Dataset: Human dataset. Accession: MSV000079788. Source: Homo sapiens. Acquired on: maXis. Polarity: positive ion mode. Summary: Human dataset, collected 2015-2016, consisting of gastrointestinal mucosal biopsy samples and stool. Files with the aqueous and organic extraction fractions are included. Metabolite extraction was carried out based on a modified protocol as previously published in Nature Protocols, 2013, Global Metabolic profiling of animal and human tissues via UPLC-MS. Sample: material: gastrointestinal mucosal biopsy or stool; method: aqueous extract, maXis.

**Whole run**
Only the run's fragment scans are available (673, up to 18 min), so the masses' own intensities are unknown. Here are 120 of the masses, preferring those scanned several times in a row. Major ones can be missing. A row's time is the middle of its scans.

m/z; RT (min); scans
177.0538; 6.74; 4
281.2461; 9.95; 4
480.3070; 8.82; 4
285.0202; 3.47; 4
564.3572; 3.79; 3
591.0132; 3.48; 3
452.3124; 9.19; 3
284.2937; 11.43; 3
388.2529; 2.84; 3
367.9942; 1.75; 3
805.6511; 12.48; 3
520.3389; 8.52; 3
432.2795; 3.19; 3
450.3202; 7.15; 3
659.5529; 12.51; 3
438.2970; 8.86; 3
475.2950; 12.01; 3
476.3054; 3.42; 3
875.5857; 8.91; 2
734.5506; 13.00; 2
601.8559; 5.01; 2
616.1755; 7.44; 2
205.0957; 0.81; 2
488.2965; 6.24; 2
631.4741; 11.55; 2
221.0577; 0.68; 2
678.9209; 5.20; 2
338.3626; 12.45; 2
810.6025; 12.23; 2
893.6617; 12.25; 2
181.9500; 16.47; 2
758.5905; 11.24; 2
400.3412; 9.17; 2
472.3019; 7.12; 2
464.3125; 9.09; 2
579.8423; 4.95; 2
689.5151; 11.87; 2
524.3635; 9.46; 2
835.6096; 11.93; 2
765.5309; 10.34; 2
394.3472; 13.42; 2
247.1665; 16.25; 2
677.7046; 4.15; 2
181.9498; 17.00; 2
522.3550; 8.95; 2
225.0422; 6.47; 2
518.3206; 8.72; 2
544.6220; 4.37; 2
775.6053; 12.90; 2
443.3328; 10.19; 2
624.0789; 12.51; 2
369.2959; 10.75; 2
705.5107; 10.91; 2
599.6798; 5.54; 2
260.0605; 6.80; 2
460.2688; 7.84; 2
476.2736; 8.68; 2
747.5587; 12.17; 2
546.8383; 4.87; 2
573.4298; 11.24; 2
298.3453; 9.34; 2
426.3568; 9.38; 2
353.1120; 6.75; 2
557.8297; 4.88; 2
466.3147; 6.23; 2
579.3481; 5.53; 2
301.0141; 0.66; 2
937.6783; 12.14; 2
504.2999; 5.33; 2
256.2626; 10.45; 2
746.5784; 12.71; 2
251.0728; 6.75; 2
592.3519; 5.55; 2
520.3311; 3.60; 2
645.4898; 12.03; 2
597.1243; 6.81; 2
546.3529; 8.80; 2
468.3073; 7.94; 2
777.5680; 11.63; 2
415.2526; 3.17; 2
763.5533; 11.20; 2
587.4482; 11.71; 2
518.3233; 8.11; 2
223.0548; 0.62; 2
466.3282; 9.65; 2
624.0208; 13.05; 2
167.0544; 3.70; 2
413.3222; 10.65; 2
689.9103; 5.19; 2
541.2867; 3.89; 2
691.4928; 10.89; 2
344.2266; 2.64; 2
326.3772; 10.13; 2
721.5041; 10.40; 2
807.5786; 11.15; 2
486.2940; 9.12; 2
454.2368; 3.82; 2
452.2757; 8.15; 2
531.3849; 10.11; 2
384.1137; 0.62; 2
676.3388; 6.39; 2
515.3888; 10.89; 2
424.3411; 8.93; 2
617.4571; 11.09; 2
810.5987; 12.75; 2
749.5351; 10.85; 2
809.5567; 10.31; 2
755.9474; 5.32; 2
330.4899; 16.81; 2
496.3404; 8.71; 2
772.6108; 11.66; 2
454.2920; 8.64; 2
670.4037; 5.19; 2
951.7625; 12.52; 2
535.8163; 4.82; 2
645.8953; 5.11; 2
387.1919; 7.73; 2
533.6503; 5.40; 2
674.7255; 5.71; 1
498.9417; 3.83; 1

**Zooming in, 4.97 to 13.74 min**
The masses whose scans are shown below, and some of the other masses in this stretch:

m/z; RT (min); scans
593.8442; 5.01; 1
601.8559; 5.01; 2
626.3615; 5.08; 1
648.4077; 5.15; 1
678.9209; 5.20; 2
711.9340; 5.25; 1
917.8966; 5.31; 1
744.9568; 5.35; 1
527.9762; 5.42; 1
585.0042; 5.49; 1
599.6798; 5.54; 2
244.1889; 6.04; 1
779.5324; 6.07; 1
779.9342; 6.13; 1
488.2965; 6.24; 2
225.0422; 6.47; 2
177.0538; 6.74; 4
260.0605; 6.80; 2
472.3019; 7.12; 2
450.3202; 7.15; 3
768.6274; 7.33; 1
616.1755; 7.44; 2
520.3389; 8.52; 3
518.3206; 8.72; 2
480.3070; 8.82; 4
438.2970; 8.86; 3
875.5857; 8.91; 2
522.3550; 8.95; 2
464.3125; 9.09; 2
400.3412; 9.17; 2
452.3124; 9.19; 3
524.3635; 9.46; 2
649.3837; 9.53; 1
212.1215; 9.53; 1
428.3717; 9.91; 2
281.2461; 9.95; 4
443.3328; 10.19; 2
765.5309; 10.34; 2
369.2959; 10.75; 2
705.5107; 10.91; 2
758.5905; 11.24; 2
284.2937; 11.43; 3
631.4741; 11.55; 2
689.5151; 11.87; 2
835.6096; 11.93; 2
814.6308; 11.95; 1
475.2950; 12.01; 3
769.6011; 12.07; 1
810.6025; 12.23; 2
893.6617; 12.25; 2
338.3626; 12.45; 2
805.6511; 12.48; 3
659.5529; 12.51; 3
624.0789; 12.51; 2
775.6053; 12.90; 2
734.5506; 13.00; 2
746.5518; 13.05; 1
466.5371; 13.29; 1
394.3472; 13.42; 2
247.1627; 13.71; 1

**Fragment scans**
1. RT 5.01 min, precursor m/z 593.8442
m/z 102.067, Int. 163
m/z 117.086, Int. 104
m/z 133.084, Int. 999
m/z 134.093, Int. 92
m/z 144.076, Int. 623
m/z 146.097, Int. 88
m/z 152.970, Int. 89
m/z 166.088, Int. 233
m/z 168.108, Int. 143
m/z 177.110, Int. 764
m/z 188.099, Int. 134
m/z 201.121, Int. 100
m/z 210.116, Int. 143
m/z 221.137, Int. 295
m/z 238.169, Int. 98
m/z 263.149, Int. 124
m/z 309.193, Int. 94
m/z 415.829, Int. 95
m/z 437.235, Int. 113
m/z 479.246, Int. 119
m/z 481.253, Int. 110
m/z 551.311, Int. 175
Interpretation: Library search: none. No formula scored well. Fragments with one fitting formula: 146.097 C10H12N+.

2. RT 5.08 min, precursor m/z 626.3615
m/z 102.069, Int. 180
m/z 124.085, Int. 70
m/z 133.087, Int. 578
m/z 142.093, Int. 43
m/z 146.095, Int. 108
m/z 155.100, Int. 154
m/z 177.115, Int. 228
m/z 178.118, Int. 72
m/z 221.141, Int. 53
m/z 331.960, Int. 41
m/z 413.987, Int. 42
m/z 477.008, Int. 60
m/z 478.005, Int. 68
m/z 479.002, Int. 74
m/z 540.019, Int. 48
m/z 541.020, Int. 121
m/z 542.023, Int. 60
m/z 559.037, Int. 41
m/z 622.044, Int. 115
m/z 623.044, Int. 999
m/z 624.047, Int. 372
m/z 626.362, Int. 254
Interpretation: Best ion formula, uncertain: C34H49N4O7+. The selected precursor is its M+1 isotope peak.

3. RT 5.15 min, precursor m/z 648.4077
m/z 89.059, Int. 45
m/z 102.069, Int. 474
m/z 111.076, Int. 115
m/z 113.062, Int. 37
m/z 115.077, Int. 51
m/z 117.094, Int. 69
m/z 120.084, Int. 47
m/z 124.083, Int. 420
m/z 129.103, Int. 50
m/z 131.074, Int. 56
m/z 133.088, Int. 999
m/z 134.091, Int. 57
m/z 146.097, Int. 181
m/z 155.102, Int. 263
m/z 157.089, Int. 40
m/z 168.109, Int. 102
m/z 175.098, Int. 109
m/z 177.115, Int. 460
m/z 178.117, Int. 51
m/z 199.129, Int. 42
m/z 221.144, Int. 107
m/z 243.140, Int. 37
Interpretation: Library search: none. No formula scored well. Fragments with one fitting formula: 146.097 C10H12N+, 129.103 C6H13N2O+.

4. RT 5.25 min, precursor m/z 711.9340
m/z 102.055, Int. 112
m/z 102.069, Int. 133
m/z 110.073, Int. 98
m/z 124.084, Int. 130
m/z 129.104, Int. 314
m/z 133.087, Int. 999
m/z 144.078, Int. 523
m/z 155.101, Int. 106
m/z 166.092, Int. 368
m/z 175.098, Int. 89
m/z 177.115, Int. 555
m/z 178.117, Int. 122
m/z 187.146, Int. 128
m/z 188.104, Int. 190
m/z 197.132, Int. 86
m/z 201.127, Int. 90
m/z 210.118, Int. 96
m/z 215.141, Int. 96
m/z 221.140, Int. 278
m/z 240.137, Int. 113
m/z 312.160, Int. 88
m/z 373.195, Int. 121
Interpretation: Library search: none. No formula scored well. Fragments with one fitting formula: 102.055 C4H8NO2+.

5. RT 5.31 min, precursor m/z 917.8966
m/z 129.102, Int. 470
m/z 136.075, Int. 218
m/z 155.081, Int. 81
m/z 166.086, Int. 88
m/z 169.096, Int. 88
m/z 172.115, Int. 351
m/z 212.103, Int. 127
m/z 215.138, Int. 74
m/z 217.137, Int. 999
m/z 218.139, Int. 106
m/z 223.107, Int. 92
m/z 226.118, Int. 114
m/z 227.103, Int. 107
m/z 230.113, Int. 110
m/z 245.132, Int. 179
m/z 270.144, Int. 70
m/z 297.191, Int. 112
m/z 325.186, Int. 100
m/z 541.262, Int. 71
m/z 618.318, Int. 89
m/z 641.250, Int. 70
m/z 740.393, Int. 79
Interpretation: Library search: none. No formula scored well.

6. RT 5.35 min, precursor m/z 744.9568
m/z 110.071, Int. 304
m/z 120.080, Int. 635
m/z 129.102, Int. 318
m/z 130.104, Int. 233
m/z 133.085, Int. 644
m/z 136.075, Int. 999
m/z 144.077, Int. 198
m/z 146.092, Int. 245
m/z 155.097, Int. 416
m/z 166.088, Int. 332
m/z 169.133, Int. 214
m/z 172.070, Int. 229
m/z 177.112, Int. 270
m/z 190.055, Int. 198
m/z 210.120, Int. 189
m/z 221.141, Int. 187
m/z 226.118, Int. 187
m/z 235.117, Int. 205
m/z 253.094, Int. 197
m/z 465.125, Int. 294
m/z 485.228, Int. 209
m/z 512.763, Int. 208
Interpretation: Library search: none. No formula scored well. Fragments with one fitting formula: 120.080 C8H10N+. Often a marker: 120.080 (phenylalanine immonium); isomers are possible.

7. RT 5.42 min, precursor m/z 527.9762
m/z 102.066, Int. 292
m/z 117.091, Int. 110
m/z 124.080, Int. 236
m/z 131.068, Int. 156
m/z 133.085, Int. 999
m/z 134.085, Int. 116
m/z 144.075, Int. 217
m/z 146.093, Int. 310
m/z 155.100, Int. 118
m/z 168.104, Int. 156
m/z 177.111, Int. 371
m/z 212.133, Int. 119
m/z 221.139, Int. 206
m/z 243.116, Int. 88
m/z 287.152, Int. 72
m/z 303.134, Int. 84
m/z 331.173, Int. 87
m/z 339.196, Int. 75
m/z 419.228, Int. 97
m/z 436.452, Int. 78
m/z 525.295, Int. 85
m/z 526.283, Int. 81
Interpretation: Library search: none. No formula scored well. Fragments with one fitting formula: 144.075 C5H10N3O2+, 117.091 C6H13O2+.

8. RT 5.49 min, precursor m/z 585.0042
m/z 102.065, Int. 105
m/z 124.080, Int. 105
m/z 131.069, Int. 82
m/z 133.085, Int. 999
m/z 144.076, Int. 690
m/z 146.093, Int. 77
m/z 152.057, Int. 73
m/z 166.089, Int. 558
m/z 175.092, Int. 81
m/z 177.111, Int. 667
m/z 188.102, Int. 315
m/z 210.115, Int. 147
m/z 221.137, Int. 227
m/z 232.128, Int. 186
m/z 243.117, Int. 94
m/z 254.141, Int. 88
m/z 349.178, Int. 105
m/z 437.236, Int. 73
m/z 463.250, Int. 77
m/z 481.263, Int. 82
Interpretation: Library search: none. No formula scored well. Fragments with one fitting formula: 144.076 C5H10N3O2+, 102.065 C3H8N3O+.

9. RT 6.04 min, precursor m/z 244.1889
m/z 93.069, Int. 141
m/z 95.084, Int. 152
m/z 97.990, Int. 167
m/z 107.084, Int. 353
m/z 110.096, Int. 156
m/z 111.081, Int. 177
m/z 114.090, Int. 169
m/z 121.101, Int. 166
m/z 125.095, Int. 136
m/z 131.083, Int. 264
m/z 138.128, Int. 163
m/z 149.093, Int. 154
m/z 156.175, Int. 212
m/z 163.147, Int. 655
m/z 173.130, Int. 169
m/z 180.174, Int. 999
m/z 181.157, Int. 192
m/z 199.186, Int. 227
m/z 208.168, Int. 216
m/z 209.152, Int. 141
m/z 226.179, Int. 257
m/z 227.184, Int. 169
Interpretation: Best ion formula, uncertain: C13H26NO3+.
Fragment ions:
93.069 = C7H9+
107.084 = C8H11+
110.096 = C7H12N+ loss of C6H14O3
111.081 = C7H11O+ loss of C6H15NO2
114.090 = C6H12NO+ loss of C7H14O2
121.101 = C9H13+
125.095 = C8H13O+ loss of C5H13NO2
138.128 = C9H16N+ loss of C4H10O3
156.175 = C10H22N+ loss of C3H4O3
163.147 = C12H19+
180.174 = C12H22N+ loss of CH2O2 + H2O
181.157 = C12H21O+ loss of CH5NO2
208.168 = C13H22NO+ loss of 2 H2O
209.152 = C13H21O2+ loss of H2O + NH3
226.179 = C13H24NO2+ loss of H2O

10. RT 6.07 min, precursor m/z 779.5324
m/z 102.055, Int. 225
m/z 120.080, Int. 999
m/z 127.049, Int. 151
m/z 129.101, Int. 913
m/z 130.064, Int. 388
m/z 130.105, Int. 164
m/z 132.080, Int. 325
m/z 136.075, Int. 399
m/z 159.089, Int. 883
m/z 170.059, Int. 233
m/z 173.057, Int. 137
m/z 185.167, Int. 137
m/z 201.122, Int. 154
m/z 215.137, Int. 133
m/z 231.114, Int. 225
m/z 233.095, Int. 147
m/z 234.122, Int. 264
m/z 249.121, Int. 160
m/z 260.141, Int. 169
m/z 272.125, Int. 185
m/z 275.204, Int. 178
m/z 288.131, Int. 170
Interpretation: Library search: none. No formula scored well. Fragments with one fitting formula: 130.064 C9H8N+, 102.055 C4H8NO2+. Often a marker: 130.064 (indole methylene); isomers are possible.

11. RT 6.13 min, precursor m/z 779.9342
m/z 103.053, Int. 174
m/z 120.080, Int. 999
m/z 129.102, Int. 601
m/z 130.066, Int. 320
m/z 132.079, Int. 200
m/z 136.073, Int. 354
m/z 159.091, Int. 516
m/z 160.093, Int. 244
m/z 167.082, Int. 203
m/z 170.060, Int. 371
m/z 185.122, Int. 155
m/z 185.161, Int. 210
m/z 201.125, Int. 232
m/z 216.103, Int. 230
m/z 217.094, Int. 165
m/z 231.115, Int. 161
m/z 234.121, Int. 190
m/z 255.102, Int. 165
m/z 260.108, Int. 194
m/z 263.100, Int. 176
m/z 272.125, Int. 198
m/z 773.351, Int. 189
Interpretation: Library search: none. No formula scored well. Fragments with one fitting formula: 130.066 C9H8N+, 120.080 C8H10N+. Often a marker: 130.066 (indole methylene), 120.080 (phenylalanine immonium); isomers are possible.

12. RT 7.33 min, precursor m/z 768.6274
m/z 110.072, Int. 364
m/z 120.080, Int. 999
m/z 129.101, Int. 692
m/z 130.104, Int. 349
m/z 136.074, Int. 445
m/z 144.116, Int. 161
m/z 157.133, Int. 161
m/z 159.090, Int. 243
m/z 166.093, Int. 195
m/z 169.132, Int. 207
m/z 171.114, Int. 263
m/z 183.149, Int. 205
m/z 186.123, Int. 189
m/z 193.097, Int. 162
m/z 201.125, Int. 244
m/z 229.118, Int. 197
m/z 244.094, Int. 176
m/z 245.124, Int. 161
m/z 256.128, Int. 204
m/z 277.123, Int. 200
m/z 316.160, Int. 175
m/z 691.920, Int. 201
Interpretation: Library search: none. No formula scored well.

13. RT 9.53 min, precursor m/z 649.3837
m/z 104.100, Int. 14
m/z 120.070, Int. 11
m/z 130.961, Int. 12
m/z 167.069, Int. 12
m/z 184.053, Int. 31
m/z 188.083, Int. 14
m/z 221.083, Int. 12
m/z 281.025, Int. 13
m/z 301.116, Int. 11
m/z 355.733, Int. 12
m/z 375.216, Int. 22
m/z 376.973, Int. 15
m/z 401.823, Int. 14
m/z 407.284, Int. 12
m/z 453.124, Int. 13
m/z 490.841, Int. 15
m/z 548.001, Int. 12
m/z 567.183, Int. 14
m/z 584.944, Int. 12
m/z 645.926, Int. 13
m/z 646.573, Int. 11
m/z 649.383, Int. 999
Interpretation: Best ion formula, uncertain: C36H58O8P+. This ion alone may not settle the call.

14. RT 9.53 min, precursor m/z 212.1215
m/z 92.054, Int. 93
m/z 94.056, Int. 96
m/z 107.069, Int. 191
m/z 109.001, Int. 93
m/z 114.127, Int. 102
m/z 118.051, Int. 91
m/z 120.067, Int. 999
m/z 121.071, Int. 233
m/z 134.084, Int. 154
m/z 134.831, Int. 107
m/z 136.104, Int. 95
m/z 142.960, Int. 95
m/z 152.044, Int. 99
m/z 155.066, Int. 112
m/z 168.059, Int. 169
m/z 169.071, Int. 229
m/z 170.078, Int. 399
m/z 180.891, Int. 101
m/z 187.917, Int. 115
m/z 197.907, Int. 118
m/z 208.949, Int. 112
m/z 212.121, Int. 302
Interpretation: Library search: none. No formula scored well. Fragments with one fitting formula: 107.069 C4H11O3+.

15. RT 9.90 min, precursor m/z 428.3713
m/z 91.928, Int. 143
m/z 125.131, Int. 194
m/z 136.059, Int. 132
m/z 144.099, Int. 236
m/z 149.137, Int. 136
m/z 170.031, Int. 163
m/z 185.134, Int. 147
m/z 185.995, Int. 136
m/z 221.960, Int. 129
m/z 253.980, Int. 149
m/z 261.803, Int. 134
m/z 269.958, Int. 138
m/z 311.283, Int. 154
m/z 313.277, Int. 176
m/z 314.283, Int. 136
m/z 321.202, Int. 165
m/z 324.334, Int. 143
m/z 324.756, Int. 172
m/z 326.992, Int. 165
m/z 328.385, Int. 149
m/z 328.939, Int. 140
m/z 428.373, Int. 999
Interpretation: Best ion formula, uncertain: C25H50NO4+. Much of the strong signal is not assigned to this ion.

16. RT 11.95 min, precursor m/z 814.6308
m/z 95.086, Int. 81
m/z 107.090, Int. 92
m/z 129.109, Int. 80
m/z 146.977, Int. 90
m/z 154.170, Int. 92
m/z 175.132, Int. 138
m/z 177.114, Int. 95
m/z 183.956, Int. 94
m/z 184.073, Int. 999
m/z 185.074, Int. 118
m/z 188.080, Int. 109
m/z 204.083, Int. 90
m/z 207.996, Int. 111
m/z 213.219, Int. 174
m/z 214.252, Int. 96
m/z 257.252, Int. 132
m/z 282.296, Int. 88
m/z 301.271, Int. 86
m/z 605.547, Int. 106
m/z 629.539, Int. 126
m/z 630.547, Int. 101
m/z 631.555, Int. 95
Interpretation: Ion C46H89NO8P+, likely [M+H]+ of C46H88NO8P; structure open.
Fragment ions:
95.086 = C7H11+
175.132 = C9H19O3+
184.073 = C5H15NO4P+
213.219 = C14H29O+
214.252 = C14H32N+
301.271 = C18H37O3+
605.547 = C39H73O4+
630.547 = C40H72NO4+

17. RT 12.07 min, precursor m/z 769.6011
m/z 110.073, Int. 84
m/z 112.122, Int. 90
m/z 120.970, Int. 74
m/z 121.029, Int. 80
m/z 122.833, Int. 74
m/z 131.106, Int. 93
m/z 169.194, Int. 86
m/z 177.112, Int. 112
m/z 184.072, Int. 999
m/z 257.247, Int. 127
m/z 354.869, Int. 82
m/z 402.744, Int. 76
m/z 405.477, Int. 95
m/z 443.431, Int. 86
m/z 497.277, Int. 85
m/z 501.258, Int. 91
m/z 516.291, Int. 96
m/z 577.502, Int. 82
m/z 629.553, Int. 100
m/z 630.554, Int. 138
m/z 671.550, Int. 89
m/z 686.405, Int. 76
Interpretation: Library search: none. No formula scored well. Fragments with one fitting formula: 169.194 C12H25+.

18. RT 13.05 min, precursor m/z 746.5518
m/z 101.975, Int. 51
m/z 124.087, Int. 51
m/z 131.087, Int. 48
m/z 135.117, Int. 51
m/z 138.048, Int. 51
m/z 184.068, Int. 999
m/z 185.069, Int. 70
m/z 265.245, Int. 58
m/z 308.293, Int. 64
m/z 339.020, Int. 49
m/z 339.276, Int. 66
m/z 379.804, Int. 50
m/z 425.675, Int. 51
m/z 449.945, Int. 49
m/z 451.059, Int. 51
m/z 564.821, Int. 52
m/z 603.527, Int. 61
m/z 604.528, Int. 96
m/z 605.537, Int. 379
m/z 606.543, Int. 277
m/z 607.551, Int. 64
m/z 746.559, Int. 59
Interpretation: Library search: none. No formula scored well. Mass differences fit C2H8NO4P to 605.537. Fragments with one fitting formula: 135.117 C10H15+.

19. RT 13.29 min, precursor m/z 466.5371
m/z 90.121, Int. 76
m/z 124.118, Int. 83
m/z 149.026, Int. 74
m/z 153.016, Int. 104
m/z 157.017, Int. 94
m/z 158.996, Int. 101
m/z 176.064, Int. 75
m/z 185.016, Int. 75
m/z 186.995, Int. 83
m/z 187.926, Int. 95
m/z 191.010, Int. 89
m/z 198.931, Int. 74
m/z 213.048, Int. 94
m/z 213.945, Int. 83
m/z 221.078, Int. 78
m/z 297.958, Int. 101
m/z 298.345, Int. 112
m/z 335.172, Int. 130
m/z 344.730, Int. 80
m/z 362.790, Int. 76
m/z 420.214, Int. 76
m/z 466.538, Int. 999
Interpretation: Best ion formula, uncertain: C32H68N+. A better scan would help confirm this.

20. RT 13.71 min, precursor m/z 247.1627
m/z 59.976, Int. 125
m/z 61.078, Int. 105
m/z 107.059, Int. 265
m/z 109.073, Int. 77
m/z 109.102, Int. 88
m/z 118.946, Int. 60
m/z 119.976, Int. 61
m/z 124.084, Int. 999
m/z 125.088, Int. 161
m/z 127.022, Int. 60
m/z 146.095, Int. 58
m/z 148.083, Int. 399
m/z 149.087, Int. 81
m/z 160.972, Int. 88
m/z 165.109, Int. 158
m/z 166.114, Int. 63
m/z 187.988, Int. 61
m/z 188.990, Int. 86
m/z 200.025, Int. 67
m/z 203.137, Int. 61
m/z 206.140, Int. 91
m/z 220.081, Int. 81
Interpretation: Best ion formula, uncertain: C11H23N2O4+. A better scan would help confirm this.

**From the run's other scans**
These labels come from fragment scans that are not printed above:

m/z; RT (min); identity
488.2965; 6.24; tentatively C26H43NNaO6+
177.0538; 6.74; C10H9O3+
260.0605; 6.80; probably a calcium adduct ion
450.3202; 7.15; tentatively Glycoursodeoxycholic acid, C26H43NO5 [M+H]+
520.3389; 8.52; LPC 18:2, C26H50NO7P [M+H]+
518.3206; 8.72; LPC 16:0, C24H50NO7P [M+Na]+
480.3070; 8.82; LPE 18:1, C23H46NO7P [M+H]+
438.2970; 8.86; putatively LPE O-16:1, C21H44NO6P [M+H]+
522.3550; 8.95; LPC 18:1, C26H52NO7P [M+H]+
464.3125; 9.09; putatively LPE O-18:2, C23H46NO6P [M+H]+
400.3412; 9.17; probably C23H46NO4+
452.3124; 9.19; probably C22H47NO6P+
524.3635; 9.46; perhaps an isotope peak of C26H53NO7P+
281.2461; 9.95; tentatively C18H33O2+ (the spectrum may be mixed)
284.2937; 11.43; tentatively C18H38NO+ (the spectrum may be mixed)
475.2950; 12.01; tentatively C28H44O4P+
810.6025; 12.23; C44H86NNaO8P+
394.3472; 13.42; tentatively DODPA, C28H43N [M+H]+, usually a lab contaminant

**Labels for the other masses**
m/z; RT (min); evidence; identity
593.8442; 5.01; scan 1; no label
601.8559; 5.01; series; probably an ethoxylated polymer, in a series with steps of C2H4O
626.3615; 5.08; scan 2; perhaps an isotope peak of C34H49N4O7+
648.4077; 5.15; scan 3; no label
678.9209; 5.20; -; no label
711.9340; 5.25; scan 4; no label
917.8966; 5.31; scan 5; no label
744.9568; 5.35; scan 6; no label
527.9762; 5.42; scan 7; no label
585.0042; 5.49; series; probably an ethoxylated polymer, in a series with steps of C2H4O
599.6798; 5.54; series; probably an ethoxylated polymer, in a series with steps of C2H4O
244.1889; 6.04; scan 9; tentatively C13H26NO3+
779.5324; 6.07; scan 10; no label
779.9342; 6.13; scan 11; no label
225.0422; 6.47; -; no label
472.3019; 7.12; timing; probably [M+Na]+ of the molecule that gives 450.3202 (tentatively Glycoursodeoxycholic acid)
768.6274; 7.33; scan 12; no label
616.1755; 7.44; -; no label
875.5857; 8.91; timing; probably [2M+H]+ of the molecule that gives 438.2970 (putatively LPE O-16:1)
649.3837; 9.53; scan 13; tentatively C36H58O8P+
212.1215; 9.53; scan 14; no label
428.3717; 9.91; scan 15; tentatively C25H50NO4+ (the spectrum may be mixed)
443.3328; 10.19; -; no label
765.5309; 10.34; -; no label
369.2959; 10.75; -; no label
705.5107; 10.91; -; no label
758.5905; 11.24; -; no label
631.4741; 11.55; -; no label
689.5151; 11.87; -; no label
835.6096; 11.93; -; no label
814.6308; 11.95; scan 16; probably C46H88NO8P [M+H]+
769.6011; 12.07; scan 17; no label
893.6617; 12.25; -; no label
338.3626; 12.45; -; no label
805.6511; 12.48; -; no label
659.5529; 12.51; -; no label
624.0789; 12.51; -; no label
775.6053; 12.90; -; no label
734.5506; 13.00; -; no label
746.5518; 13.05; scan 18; no label
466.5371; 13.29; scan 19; tentatively C32H68N+
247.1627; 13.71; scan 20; tentatively C11H23N2O4+

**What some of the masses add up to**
- At 7.15 min, 2 masses probably come from one molecule, tentatively Glycoursodeoxycholic acid (C26H43NO5): 450.3202 [M+H]+ and 472.3019 [M+Na]+.
- At 8.86 min, 2 masses probably come from one molecule, putatively LPE O-16:1 (C21H44NO6P): 438.2970 [M+H]+ and 875.5857 [2M+H]+.